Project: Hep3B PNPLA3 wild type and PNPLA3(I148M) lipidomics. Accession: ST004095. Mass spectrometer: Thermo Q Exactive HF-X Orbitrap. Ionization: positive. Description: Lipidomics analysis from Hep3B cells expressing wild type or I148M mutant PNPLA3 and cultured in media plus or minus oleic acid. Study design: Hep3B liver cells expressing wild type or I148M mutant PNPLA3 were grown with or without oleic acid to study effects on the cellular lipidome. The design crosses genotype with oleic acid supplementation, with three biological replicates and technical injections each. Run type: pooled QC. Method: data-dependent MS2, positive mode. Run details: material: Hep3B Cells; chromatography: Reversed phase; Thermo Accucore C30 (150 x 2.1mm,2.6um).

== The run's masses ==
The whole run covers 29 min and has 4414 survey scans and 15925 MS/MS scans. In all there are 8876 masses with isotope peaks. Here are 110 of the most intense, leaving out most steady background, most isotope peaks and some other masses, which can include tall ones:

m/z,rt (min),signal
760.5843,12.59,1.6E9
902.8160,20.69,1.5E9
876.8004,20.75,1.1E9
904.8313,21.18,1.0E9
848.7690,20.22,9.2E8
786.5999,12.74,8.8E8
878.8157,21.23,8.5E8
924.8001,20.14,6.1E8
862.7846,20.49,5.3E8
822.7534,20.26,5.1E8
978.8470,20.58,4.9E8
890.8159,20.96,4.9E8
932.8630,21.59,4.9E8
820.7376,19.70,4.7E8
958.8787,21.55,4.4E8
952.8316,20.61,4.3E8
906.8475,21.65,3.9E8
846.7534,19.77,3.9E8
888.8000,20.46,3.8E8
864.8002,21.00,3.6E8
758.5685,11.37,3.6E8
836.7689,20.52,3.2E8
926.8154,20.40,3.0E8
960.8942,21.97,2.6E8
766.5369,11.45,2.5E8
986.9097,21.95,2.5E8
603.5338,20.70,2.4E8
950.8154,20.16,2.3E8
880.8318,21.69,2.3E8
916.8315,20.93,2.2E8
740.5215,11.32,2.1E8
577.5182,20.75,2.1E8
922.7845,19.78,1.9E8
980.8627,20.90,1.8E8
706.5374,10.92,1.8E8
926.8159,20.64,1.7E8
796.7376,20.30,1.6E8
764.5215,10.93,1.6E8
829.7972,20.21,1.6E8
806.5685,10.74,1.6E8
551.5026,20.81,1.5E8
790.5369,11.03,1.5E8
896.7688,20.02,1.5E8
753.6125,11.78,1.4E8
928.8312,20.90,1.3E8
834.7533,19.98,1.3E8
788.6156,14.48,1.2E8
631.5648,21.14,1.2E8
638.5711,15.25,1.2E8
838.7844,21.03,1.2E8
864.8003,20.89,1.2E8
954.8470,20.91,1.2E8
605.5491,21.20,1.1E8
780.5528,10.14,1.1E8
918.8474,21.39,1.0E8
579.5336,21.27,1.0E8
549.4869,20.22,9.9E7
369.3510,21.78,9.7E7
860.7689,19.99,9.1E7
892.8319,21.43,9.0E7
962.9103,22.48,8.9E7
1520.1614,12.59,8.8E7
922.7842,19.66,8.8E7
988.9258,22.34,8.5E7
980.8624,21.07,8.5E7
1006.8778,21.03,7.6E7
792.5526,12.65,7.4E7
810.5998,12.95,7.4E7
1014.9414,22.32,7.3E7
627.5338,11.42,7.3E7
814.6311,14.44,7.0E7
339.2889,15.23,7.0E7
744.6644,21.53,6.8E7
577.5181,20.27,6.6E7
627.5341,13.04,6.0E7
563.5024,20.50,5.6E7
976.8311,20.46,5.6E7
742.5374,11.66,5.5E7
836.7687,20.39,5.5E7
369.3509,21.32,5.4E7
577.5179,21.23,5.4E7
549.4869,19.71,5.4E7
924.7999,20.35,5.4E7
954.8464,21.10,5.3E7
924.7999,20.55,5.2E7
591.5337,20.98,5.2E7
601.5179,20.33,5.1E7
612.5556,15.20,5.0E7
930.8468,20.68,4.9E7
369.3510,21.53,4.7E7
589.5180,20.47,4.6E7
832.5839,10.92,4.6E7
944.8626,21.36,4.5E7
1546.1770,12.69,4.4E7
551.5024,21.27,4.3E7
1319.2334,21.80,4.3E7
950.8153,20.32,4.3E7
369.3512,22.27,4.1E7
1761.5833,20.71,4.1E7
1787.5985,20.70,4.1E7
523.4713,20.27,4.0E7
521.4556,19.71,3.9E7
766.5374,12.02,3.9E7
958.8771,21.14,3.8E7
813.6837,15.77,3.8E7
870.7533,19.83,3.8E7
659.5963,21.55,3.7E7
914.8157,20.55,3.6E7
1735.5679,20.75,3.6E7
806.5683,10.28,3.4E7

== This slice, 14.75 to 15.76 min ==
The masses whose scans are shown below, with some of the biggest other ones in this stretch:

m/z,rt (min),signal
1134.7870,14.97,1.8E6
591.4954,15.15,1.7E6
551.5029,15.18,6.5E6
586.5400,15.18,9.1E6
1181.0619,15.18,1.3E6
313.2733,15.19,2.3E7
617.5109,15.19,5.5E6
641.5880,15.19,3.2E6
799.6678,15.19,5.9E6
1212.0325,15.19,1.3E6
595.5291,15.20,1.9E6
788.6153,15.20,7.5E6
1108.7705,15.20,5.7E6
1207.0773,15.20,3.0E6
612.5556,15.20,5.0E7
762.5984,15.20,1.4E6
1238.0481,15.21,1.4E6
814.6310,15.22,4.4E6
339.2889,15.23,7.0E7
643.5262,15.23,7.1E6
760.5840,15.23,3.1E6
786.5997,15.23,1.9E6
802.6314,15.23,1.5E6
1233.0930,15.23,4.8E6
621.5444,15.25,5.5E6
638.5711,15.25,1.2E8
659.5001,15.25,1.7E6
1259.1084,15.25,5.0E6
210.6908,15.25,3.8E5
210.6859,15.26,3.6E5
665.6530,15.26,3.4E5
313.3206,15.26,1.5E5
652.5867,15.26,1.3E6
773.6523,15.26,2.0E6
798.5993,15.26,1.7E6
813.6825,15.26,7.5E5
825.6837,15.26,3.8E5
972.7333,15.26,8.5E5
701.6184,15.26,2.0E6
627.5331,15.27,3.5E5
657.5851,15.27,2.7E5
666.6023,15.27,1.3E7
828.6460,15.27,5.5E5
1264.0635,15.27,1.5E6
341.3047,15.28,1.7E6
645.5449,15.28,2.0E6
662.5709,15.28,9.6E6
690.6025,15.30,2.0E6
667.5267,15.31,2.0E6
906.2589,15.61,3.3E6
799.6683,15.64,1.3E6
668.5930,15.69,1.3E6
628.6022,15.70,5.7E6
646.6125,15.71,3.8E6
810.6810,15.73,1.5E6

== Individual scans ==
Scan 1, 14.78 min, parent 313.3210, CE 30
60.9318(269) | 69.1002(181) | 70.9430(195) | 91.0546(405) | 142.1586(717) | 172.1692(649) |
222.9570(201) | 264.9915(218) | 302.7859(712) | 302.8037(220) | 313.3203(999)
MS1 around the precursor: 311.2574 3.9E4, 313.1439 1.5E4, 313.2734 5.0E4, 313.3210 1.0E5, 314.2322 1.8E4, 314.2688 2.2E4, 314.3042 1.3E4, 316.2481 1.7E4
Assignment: Tentative composition C19H41N2O+. This spectrum alone may not be enough to confirm it.

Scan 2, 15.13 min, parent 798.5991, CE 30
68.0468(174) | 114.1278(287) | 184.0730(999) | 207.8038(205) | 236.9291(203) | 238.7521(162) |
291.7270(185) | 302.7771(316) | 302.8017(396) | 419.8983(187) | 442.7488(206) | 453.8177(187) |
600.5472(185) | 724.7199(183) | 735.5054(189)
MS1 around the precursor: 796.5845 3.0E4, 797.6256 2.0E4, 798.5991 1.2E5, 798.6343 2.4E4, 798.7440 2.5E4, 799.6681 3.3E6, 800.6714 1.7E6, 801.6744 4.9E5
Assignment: C45H85NO8P+; most likely C45H84NO8P as [M+H]+. No structure assigned. Some main peaks are unassigned, so the spectrum may be mixed.

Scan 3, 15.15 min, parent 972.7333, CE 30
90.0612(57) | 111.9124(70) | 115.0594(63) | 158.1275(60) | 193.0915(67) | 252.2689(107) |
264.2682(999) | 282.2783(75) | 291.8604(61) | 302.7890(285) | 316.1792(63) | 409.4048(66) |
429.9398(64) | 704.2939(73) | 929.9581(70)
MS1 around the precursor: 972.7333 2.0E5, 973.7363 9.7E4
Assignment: Probably Hex2Cer 42:2;O2, C54H101NO13, as [M+H]+. (p = 0.74).
Peak assignments:
m/z 252.2689 C17H34N+
m/z 264.2682 C18H34N+
m/z 409.4048 C27H53O2+

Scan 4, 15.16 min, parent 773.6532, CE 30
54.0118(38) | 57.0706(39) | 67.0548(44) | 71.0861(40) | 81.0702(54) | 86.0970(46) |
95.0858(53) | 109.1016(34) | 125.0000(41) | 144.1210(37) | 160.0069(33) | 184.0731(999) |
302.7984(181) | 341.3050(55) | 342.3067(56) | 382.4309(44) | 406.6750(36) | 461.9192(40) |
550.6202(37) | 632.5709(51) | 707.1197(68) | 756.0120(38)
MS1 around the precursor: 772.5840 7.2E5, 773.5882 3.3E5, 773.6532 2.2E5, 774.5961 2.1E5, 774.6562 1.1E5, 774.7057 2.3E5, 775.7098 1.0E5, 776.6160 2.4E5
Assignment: C44H90N2O6P+; most likely C44H89N2O6P as [M+H]+. No structure assigned. This scan alone may not settle the call. (p = 0.88) The spectrum may be mixed.
Peak assignments:
m/z 67.0548 C5H7+
m/z 71.0861 C5H11+
m/z 81.0702 C6H9+
m/z 86.0970 C5H12N+
m/z 95.0858 C7H11+
m/z 125.0000 C2H6O4P+
m/z 184.0731 C5H15NO4P+
m/z 341.3050 C21H41O3+

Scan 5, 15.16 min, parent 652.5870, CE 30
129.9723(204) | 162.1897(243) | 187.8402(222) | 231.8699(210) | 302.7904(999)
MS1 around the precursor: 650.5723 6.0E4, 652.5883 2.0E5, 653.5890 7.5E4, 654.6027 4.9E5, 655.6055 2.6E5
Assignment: Likely inorganic or metal-containing ion. (p = 0.65)

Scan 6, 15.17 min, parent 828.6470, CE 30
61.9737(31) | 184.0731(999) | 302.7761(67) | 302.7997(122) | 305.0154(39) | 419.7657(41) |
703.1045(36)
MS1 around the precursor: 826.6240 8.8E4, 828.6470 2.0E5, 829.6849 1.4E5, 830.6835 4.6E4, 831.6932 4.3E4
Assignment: Tentative composition C47H91NO8P+. (p = 0.75). Likely class: Glycerophospholipids.
Peak assignments:
m/z 184.0731 C5H15NO4P+

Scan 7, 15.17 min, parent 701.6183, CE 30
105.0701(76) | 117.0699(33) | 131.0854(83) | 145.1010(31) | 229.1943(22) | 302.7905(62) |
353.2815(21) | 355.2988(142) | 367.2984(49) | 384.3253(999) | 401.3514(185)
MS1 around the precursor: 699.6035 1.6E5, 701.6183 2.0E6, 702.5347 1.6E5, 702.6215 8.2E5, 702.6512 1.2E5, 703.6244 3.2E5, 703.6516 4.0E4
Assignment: Tentative composition C44H81N2O4+. (p = 0.67).
Candidates for C44H80N2O4 [M+H]+, with the chance of each:
0.50 CCCCCCC(O)CCCCCCCCCCC(=O)NCc1cccc(CNC(=O)CCCCCCCCCCC(O)CCCCCC)c1
0.50 none of these
Peak assignments:
m/z 105.0701 C8H9+
m/z 131.0854 C10H11+

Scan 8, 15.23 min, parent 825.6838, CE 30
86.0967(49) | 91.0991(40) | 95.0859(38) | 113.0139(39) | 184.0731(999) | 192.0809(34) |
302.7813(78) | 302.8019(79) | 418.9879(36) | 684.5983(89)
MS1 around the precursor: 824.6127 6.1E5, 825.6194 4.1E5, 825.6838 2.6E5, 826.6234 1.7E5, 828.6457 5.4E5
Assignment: Probably SM 43:3;O2, C48H93N2O6P, as [M+H]+. (p = 0.71) The spectrum may be mixed.
Peak assignments:
m/z 86.0967 C5H12N+
m/z 184.0731 C5H15NO4P+

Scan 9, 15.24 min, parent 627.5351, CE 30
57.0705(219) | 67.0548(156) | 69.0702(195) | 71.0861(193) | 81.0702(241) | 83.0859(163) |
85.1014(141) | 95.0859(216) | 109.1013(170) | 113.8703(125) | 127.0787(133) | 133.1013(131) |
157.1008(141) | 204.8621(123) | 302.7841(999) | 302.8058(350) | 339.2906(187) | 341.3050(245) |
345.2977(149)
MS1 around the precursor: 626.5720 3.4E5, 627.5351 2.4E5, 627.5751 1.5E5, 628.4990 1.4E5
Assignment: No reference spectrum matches. No confident formula.

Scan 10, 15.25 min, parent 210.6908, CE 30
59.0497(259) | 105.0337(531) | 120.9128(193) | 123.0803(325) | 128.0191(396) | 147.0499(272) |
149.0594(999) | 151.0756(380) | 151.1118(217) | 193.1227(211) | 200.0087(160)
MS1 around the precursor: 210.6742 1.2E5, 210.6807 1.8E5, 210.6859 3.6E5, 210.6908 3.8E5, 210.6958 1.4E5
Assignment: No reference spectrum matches. No confident formula. The spectrum may be mixed.

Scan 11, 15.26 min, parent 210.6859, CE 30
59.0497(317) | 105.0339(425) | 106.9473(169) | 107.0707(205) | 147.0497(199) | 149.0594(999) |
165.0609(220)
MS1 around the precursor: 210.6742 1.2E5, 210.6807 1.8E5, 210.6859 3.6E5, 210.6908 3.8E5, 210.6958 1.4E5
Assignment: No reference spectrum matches. No confident formula. The spectrum may be mixed.

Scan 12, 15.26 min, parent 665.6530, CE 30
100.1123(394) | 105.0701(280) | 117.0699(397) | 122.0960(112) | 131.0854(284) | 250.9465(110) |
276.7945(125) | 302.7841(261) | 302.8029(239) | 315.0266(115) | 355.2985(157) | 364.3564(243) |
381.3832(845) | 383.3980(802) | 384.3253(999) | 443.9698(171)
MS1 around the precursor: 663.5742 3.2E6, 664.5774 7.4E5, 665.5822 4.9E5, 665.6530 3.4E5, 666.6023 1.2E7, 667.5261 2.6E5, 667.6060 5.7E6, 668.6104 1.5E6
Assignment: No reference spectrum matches. No confident formula. The spectrum may be mixed.

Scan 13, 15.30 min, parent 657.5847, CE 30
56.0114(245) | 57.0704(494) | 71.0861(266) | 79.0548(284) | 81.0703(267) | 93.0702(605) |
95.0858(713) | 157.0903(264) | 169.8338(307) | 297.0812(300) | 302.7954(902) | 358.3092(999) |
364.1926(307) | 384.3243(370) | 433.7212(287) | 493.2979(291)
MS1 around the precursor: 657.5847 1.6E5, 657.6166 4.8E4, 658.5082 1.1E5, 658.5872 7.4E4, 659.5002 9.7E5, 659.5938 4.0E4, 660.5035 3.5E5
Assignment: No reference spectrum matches. No confident formula.

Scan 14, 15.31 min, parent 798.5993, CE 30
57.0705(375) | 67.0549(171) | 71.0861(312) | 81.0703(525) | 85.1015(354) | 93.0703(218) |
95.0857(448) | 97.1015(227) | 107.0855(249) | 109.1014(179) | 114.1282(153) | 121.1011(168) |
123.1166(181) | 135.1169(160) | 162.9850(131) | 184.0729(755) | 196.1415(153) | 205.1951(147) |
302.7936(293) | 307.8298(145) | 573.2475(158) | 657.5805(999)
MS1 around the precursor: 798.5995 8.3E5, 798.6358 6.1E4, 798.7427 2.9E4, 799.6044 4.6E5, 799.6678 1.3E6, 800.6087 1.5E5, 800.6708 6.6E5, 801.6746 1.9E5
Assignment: Ion formula C45H85NO8P+; adduct and structure open. (p = 1.00). Likely class: Glycerophospholipids.
Peak assignments:
m/z 57.0705 C4H9+
m/z 67.0549 C5H7+
m/z 71.0861 C5H11+
m/z 81.0703 C6H9+
m/z 85.1015 C6H13+
m/z 93.0703 C7H9+
m/z 95.0857 C7H11+
m/z 97.1015 C7H13+
m/z 107.0855 C8H11+
m/z 109.1014 C8H13+
m/z 114.1282 C7H16N+
m/z 121.1011 C9H13+
m/z 123.1166 C9H15+
m/z 135.1169 C10H15+
m/z 184.0729 C5H15NO4P+
m/z 205.1951 C15H25+

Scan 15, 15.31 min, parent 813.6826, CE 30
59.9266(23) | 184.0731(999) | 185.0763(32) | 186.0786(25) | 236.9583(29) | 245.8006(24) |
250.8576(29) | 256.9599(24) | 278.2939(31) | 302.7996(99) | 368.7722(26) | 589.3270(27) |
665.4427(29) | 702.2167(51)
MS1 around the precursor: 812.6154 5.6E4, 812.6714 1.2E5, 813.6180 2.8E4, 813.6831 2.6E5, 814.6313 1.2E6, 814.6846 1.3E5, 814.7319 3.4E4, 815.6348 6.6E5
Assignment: Fragments are those of a sphingomyelin. Mass fits SM 42:2;O2, C47H93N2O6P, as [M+H]+.
Peak assignments:
m/z 184.0731 C5H15NO4P+

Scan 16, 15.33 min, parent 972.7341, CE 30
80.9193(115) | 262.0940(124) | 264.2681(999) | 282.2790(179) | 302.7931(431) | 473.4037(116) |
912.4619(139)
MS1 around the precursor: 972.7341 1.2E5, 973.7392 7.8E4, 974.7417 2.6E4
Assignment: Tentative composition C54H102NO13+.

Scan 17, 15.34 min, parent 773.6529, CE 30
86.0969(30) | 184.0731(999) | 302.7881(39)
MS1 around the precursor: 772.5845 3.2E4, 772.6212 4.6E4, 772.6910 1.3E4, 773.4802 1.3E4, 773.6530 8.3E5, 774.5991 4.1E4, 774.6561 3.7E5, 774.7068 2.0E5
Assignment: SM 39:1;O2, C44H89N2O6P, [M+H]+; sphingomyelin by its class-specific fragments.
Peak assignments:
m/z 184.0731 C5H15NO4P+

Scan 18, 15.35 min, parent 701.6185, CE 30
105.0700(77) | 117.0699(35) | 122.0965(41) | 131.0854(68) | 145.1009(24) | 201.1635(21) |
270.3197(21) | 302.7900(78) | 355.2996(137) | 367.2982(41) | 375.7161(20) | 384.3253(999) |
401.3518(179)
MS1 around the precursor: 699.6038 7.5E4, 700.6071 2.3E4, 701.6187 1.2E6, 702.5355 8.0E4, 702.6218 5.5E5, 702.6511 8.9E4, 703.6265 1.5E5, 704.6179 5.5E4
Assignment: Tentative composition C44H81N2O4+. (p = 0.67). Likely class: Fatty Acyls.
Candidates for C44H80N2O4 [M+H]+, with the chance of each:
0.50 CCCCCCC(O)CCCCCCCCCCC(=O)NCc1cccc(CNC(=O)CCCCCCCCCCC(O)CCCCCC)c1
0.50 none of these
Peak assignments:
m/z 105.0700 C8H9+
m/z 122.0965 C8H12N+
m/z 131.0854 C10H11+
m/z 355.2996 C25H39O+

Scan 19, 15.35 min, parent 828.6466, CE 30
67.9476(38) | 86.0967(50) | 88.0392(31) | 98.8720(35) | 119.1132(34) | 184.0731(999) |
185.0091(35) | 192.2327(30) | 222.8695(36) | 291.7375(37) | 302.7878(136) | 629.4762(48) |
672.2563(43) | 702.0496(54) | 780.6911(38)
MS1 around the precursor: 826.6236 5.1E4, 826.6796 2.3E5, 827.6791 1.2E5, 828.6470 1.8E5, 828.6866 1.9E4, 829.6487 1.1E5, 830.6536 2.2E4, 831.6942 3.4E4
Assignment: Ion formula C47H91NO8P+; adduct and structure open. (p = 1.00). Likely class: Glycerophospholipids.
Peak assignments:
m/z 86.0967 C5H12N+
m/z 184.0731 C5H15NO4P+

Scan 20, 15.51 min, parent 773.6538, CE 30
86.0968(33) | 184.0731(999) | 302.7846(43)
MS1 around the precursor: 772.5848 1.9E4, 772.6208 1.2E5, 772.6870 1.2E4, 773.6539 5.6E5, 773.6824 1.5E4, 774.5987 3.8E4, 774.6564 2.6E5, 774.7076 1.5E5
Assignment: Lipid: SM 39:1;O2 (C44H89N2O6P, [M+H]+).
Peak assignments:
m/z 184.0731 C5H15NO4P+

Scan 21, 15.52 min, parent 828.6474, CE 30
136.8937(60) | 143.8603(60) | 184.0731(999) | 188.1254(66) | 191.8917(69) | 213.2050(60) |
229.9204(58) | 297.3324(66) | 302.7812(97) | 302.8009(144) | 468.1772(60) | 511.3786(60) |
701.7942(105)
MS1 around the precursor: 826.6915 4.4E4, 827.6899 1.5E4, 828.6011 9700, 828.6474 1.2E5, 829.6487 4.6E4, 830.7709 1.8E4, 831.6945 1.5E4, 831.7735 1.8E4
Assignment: Tentative composition C47H91NO8P+. (p = 0.74).
Peak assignments:
m/z 184.0731 C5H15NO4P+

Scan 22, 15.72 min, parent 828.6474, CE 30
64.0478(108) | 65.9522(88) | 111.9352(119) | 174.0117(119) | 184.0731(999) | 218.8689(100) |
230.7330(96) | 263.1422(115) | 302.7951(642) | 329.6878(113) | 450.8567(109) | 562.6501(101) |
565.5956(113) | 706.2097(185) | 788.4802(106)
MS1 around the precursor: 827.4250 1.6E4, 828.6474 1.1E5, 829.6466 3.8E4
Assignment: Tentative composition C47H91NO8P+. This scan alone may not settle the call. Some main peaks are unassigned, so the spectrum may be mixed.

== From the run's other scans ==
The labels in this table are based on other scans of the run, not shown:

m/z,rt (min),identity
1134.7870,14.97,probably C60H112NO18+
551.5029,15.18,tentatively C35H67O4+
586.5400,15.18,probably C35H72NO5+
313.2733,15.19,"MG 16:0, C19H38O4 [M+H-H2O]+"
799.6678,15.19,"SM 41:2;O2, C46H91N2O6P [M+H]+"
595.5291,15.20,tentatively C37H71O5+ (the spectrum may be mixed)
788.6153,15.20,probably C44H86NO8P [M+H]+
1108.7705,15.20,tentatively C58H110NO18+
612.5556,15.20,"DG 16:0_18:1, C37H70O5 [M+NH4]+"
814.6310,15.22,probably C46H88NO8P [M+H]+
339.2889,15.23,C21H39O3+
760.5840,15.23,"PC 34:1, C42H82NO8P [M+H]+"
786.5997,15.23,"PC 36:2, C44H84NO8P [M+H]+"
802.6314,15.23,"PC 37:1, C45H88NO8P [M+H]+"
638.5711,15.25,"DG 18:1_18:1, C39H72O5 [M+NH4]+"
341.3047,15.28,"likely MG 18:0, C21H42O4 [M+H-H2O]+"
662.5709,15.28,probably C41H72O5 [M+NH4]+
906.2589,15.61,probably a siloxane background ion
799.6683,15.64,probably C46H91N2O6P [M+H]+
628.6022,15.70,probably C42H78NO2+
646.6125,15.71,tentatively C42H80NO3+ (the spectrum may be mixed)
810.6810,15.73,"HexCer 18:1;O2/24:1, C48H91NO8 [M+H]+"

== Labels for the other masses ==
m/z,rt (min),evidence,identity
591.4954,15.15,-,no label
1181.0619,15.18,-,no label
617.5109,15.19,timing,probably [M+Na]+ of the molecule that gives 612.5556 (DG 16:0_18:1)
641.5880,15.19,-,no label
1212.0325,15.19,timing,probably [2M+Na]+ of the molecule that gives 612.5556 (DG 16:0_18:1)
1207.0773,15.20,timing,probably [2M+NH4]+ of the molecule that gives 612.5556 (DG 16:0_18:1)
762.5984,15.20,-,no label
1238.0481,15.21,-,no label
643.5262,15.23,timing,probably [M+Na]+ of the molecule that gives 638.5711 (DG 18:1_18:1)
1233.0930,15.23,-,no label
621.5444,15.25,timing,probably [M+H]+ of the molecule that gives 638.5711 (DG 18:1_18:1)
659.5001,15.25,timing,probably [M+K]+ of the molecule that gives 638.5711 (DG 18:1_18:1)
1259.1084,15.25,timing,probably [2M+NH4]+ of the molecule that gives 638.5711 (DG 18:1_18:1)
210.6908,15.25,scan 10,no label
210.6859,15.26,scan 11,no label
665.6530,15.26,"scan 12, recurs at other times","no label (perhaps background, or a peak's tail)"
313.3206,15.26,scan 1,tentatively C19H41N2O+
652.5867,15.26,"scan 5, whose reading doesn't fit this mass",no label
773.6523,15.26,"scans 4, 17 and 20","SM 39:1;O2, C44H89N2O6P [M+H]+"
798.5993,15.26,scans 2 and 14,probably C45H84NO8P [M+H]+ (the spectrum may be mixed)
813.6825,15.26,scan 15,"SM 42:2;O2, C47H93N2O6P [M+H]+"
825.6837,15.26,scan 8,"likely SM 43:3;O2, C48H93N2O6P [M+H]+ (the spectrum may be mixed)"
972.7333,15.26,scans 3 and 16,"likely Hex2Cer 42:2;O2, C54H101NO13 [M+H]+"
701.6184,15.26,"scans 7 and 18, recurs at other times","tentatively C44H81N2O4+ (perhaps background, or a peak's tail)"
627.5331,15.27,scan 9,no label
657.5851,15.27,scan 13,no label
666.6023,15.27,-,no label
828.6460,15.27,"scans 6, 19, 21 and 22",tentatively C47H91NO8P+
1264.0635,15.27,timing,probably [2M+Na]+ of the molecule that gives 638.5711 (DG 18:1_18:1)
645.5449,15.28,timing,probably [M+H]+ of the molecule that gives 662.5709 (C41H72O5)
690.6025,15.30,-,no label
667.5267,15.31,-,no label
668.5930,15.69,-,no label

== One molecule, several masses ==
- At 15.20 min, 4 masses probably come from one molecule, DG 16:0_18:1 (C37H70O5): 612.5556 [M+NH4]+, 617.5109 [M+Na]+, 1212.0325 [2M+Na]+ and 1207.0773 [2M+NH4]+.
- At 15.25 min, 6 masses probably come from one molecule, DG 18:1_18:1 (C39H72O5): 638.5711 [M+NH4]+, 621.5444 [M+H]+, 643.5262 [M+Na]+, 659.5001 [M+K]+, 1264.0635 [2M+Na]+ and 1259.1084 [2M+NH4]+.
- At 15.28 min, 2 masses probably come from one molecule, C41H72O5: 662.5709 [M+NH4]+ and 645.5449 [M+H]+.